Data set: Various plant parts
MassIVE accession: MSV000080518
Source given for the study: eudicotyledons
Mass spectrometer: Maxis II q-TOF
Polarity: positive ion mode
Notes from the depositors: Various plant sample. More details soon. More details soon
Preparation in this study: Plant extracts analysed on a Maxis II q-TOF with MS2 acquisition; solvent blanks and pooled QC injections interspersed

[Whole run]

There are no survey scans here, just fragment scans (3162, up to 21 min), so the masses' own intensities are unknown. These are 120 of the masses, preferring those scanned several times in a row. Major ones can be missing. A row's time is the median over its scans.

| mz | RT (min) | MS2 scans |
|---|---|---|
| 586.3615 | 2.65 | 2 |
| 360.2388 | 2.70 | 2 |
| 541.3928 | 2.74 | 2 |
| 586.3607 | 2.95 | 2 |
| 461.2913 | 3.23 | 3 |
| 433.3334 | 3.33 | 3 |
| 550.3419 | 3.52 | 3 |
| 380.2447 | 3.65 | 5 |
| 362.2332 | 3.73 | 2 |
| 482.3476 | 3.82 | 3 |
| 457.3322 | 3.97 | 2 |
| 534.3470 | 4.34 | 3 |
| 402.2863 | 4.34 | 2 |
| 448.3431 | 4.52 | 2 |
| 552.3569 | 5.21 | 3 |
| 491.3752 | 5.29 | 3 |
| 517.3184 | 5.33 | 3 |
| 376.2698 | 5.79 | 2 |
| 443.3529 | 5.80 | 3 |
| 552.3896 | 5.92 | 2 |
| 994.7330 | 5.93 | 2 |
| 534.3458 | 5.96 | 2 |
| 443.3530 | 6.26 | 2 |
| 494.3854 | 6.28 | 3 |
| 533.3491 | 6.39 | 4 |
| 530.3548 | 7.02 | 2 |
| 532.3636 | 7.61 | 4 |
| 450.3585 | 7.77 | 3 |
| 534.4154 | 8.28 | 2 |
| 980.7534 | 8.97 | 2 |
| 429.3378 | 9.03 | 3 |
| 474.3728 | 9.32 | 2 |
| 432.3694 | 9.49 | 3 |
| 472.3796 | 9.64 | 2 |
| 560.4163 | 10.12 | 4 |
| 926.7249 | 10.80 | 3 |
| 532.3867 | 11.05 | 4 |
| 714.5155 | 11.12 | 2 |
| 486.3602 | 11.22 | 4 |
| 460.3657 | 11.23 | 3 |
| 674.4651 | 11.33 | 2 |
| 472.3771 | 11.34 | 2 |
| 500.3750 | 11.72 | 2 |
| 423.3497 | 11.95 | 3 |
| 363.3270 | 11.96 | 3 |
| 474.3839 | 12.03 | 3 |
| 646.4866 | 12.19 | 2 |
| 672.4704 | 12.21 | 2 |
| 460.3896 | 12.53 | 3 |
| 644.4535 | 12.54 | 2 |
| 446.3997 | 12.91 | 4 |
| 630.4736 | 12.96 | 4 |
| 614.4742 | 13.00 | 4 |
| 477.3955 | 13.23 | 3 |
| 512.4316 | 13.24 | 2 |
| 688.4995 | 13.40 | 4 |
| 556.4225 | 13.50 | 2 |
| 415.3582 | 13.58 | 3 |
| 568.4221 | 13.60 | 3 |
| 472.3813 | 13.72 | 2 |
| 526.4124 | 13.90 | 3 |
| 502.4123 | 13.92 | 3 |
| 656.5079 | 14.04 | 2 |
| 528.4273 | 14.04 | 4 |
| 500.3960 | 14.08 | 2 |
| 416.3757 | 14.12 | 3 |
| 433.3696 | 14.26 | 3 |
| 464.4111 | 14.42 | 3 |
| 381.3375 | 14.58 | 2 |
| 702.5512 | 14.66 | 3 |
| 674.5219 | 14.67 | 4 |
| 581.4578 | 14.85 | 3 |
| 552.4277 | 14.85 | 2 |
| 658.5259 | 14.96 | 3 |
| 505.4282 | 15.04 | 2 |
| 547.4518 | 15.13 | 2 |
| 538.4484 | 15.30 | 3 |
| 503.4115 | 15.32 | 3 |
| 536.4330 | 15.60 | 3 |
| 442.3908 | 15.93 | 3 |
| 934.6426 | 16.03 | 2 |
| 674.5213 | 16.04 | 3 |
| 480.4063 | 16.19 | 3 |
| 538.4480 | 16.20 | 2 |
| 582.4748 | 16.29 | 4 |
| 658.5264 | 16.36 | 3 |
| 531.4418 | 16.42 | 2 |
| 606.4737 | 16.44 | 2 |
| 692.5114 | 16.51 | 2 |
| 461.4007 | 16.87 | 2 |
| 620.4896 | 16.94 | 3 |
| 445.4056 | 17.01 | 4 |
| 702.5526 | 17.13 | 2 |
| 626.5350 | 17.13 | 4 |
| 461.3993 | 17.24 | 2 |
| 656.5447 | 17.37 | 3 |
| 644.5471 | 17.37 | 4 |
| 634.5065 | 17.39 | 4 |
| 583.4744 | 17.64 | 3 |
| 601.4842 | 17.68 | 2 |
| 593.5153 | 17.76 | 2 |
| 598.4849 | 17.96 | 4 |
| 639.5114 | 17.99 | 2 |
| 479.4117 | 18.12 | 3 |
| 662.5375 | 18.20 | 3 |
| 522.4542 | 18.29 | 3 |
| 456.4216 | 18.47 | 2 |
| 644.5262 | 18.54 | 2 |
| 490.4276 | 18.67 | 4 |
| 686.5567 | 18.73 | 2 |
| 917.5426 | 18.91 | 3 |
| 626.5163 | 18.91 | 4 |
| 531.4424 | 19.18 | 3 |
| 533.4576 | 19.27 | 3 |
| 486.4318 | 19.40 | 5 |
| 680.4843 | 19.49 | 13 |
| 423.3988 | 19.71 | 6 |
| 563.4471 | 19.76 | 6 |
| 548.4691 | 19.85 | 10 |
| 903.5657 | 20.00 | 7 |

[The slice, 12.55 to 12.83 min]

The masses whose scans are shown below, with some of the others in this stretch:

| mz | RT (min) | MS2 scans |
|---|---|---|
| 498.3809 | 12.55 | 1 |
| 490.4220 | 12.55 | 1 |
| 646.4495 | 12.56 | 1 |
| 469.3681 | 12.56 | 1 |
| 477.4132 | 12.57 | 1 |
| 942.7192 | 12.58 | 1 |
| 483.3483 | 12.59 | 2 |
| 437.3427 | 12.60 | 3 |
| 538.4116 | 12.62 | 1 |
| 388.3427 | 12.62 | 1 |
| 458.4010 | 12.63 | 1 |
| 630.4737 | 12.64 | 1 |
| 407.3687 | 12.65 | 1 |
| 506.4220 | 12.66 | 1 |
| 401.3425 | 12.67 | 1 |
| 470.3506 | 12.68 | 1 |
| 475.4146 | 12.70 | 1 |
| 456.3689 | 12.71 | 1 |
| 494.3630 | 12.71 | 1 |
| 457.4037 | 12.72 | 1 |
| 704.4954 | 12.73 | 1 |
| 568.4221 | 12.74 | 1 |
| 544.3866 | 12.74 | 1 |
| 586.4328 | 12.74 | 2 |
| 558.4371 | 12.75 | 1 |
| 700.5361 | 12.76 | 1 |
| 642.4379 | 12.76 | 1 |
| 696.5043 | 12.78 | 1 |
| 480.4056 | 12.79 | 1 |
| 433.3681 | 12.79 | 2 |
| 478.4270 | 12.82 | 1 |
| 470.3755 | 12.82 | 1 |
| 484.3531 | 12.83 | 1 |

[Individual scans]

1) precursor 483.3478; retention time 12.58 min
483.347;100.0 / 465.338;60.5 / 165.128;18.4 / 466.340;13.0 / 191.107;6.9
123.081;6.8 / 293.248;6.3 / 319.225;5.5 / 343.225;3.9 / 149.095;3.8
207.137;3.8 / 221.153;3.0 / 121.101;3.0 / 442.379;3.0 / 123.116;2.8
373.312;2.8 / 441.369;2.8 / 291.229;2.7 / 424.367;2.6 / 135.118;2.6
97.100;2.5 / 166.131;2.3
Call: Assigned ions: 465.338 C31H45O3+, 191.107 C12H15O2+, 165.128 C11H17O+, 123.081 C8H11O+. Ion formula C31H47O4+; adduct and structure open. Confidence 0.99.

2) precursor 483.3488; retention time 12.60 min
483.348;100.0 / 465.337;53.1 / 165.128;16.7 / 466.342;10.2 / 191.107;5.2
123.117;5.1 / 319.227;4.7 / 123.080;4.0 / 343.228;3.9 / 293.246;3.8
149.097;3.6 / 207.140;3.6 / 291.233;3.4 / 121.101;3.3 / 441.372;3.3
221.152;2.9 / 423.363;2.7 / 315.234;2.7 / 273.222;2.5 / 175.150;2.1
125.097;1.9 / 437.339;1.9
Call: Ion formula C31H47O4+; adduct and structure open. Confidence 0.99.

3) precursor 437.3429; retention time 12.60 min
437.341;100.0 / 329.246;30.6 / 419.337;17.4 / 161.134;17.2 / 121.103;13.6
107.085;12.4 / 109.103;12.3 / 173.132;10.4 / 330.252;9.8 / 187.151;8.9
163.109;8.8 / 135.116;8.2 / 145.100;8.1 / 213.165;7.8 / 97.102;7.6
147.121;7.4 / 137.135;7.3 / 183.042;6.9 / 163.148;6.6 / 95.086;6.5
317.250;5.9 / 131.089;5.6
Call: Ion formula C30H45O2+; adduct and structure open. This scan alone may not settle the call.

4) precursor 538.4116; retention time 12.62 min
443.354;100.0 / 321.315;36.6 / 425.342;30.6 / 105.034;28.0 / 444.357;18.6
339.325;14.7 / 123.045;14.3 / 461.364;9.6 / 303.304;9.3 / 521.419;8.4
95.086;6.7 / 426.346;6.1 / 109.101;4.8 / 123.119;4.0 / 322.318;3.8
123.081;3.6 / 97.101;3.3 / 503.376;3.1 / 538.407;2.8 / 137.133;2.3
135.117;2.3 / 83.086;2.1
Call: Fragments: 443.354 C29H47O3+, 425.342 C29H45O2+, 339.325 C22H43O2+, 321.315 C22H41O+, 123.045 C7H7O2+, 105.034 C7H5O+. Best ion formula, uncertain: C31H56NO6+. Confidence 0.82.

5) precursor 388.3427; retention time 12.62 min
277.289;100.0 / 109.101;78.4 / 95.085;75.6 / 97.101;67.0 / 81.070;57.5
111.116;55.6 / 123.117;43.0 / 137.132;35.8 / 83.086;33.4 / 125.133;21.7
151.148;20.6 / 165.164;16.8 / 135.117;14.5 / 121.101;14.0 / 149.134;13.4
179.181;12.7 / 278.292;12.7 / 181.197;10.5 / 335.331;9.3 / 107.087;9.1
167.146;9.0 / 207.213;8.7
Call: C22H46NO4+; most likely C22H42O4 as [M+NH4]+. No structure assigned. Confidence 0.99.

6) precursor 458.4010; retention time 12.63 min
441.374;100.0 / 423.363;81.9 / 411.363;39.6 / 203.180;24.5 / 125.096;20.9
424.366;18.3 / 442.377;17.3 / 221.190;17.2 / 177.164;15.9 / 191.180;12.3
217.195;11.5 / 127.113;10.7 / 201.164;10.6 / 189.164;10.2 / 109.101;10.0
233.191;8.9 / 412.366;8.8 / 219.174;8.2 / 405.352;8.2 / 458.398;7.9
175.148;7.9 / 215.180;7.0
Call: Assigned product ions: 441.374 C30H49O2+, 423.363 C30H47O+. Ion formula C30H52NO2+; adduct and structure open. Confidence 1.00.

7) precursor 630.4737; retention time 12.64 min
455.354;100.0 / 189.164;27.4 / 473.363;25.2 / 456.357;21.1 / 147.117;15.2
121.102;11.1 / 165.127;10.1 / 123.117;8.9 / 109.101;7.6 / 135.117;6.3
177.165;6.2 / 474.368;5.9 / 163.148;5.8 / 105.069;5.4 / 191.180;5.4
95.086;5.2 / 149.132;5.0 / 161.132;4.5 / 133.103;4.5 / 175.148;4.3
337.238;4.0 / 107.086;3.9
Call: Fragment formulas: 473.363 C30H49O4+, 455.354 C30H47O3+, 189.164 C14H21+, 177.165 C13H21+, 165.127 C11H17O+, 109.101 C8H13+. C38H64NO6+; most likely C38H60O6 as [M+NH4]+. No structure assigned. Confidence 0.87.

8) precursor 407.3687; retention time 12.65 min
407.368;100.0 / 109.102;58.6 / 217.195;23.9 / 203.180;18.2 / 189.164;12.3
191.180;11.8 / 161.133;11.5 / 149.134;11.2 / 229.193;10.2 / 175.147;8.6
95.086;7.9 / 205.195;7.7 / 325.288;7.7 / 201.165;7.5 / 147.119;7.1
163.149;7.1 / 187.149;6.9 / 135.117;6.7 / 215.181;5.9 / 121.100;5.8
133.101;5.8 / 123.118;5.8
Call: Assigned ions: 217.195 C16H25+, 203.180 C15H23+, 191.180 C14H23+, 189.164 C14H21+, 109.102 C8H13+, 95.086 C7H11+. Ion formula C30H47+; adduct and structure open. Confidence 0.96.
Ranked candidates for C30H50O2 [M+H-2H2O]+: Betulin, C=C(C)C1CCC2(CO)CCC3(C)C(CCC4C5(C)CCC(O)C(C)(C)C5CCC43C)C12, p=0.13 | something else, p=0.87

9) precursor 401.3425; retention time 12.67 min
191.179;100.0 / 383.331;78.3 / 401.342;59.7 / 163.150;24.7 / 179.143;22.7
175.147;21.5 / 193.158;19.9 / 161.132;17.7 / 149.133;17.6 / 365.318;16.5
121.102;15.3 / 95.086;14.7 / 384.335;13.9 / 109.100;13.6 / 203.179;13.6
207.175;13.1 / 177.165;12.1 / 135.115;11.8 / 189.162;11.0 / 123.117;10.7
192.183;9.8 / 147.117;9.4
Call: Assigned ions: 383.331 C27H43O+, 191.179 C14H23+, 179.143 C12H19O+. Ion formula C27H45O2+; adduct and structure open. Confidence 1.00.

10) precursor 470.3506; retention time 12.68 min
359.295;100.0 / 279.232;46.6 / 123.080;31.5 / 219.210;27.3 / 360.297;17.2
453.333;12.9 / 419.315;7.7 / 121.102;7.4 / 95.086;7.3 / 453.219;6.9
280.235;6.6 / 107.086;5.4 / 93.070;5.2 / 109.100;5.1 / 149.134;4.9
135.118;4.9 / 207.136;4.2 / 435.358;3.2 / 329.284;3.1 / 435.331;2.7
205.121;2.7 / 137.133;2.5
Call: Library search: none. No confident formula. Small ions: 107.086 C8H11+, 95.086 C7H11+, 93.070 C7H9+.

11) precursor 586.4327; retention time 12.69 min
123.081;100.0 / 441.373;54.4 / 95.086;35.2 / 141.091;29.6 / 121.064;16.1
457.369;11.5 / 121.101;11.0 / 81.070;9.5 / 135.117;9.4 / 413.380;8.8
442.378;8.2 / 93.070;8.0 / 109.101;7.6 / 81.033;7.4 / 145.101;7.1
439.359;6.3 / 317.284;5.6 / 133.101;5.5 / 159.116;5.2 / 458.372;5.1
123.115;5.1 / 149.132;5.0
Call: Best ion formula, uncertain: C32H60NO8+. Another ion of the same compound would help confirm this. Confidence 0.71.

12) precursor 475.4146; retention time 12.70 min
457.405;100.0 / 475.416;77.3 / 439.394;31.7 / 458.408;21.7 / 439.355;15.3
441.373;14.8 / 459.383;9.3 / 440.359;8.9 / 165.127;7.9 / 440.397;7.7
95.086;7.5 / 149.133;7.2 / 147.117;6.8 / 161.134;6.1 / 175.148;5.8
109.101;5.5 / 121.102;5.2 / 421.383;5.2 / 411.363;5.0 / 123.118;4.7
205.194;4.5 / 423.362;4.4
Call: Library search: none. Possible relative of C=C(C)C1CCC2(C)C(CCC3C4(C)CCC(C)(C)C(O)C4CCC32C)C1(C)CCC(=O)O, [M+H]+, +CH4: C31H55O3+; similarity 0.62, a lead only. Tentative formulas, best first: C31H55O3+, score 0.86. If right, neutral C31H54O3, [M+H]+. Neutral losses: H2O to 457.405, 2 H2O to 439.394. Small ions: 109.101 C8H13+, 95.086 C7H11+.

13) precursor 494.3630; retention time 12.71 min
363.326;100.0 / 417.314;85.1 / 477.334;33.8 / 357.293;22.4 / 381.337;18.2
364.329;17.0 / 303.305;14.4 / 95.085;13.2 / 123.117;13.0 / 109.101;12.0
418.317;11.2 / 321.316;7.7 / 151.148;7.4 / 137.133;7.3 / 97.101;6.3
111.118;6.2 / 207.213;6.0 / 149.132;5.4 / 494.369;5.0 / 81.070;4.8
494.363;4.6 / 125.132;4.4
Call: Best ion formula, uncertain: C30H49NNaO3+. Another ion of the same compound would help confirm this. Confidence 0.71.

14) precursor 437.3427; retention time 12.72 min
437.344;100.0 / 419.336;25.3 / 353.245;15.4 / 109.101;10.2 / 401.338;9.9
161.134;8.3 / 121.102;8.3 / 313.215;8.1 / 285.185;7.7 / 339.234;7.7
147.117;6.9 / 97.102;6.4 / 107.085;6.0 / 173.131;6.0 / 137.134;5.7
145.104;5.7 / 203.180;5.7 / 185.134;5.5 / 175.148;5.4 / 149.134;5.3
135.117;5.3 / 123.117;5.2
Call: Fragment formulas: 339.234 C23H31O2+, 285.185 C19H25O2+, 203.180 C15H23+, 109.101 C8H13+, 107.085 C8H11+, 97.102 C7H13+. Ion formula C30H45O2+; adduct and structure open. Confidence 0.96.

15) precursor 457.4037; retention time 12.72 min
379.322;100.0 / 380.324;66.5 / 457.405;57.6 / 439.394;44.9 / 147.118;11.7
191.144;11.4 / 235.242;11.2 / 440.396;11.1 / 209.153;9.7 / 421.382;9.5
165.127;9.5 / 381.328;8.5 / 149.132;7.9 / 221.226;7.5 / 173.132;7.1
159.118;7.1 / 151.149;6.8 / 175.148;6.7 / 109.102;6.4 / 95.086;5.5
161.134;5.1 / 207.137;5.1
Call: Assigned ions: 439.394 C31H51O+, 191.144 C13H19O+. Best ion formula, uncertain: C31H53O2+. Much of the strong signal is not assigned to this ion.

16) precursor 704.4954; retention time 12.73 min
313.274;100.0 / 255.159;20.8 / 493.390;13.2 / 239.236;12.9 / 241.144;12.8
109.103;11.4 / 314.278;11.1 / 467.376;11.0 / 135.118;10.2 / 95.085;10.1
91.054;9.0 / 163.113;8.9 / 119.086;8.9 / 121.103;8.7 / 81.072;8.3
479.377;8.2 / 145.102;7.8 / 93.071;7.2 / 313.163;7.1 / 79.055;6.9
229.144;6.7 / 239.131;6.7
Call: Best ion formula, uncertain: C37H70NO11+. This scan alone may not settle the call. Confidence 0.71.

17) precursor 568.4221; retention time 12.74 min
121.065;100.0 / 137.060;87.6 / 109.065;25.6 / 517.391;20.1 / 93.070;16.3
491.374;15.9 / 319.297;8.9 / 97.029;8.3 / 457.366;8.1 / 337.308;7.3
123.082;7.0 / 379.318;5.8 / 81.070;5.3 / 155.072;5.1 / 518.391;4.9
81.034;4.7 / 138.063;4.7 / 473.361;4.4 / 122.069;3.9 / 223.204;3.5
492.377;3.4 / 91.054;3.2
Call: Best ion formula, uncertain: C32H58NO7+. Confidence 0.78.

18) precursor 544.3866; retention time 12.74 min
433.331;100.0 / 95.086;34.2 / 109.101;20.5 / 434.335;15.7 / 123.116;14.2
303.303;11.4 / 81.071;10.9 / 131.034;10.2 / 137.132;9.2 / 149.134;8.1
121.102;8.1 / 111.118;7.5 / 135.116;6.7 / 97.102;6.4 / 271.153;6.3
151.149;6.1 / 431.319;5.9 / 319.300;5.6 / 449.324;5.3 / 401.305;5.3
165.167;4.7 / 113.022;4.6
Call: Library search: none. No confident formula. Small ions: 111.118 C8H15+, 109.101 C8H13+, 97.102 C7H13+, 95.086 C7H11+, 81.071 C6H9+.

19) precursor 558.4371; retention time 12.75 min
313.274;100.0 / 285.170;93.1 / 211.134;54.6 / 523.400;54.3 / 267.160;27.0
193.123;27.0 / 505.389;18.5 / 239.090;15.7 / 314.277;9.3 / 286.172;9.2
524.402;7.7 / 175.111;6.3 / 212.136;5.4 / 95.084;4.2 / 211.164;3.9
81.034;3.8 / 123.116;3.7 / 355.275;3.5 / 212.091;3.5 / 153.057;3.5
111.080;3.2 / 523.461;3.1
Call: Best ion formula, uncertain: C31H60NO7+.

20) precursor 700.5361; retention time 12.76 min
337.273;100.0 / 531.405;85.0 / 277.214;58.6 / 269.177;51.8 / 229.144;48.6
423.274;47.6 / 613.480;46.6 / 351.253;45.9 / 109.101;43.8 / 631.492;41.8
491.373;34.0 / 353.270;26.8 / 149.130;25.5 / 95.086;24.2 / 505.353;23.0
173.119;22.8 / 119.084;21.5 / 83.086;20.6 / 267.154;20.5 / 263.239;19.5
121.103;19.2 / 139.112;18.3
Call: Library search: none. No confident formula. Small ions: 109.101 C8H13+, 95.086 C7H11+, 83.086 C6H11+.

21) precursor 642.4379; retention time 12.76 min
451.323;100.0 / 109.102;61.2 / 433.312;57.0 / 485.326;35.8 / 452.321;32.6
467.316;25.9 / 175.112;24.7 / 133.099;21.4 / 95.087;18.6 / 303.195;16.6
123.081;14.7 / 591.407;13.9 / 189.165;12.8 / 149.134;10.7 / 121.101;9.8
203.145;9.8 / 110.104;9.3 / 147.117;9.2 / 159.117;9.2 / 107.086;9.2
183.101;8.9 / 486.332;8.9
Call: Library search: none. No confident formula. Small ions: 109.102 C8H13+, 107.086 C8H11+, 95.087 C7H11+.

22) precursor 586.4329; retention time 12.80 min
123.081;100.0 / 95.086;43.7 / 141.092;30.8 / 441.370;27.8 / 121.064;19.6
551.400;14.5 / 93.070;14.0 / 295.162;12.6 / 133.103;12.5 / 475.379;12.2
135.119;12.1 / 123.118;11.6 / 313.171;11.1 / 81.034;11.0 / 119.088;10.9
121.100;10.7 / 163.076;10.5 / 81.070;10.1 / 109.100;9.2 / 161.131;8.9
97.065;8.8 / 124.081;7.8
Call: Best ion formula, uncertain: C32H60NO8+. Another ion of the same compound would help confirm this. Confidence 0.68.

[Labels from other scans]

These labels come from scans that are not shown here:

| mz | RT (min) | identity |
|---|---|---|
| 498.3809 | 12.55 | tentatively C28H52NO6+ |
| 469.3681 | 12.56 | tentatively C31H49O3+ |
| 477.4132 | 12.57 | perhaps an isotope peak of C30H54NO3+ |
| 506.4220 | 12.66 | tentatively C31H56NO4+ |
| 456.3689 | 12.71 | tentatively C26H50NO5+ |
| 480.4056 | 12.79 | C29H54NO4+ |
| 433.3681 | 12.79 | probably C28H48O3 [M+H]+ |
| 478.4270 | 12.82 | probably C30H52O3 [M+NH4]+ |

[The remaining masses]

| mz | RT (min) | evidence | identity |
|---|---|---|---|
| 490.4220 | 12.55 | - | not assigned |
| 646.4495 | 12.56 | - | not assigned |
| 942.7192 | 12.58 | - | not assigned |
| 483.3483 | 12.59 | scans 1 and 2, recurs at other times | C31H47O4+ (perhaps background, or a peak's tail) |
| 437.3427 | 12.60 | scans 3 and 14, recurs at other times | probably C30H45O2+ (perhaps background, or a peak's tail) |
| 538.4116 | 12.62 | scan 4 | tentatively C31H56NO6+ |
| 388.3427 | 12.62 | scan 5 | probably C22H42O4 [M+NH4]+ |
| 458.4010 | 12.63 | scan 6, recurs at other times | C30H52NO2+ (perhaps background, or a peak's tail) |
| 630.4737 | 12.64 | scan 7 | probably C38H60O6 [M+NH4]+ |
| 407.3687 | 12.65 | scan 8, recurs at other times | C30H47+ (perhaps background, or a peak's tail) |
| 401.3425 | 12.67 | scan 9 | C27H45O2+ |
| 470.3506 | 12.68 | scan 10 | not assigned |
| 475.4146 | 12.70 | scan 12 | not assigned |
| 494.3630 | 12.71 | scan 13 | tentatively C30H49NNaO3+ |
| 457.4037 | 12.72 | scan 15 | tentatively C31H53O2+ (the spectrum may be mixed) |
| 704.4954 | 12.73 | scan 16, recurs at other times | tentatively C37H70NO11+ (perhaps background, or a peak's tail) |
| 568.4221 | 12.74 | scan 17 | tentatively C32H58NO7+ |
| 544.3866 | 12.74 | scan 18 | not assigned |
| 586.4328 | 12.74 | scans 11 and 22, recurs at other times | tentatively C32H60NO8+ (perhaps background, or a peak's tail) |
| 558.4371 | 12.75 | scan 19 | tentatively C31H60NO7+ |
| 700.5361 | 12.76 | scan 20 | not assigned |
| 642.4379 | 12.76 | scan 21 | not assigned |
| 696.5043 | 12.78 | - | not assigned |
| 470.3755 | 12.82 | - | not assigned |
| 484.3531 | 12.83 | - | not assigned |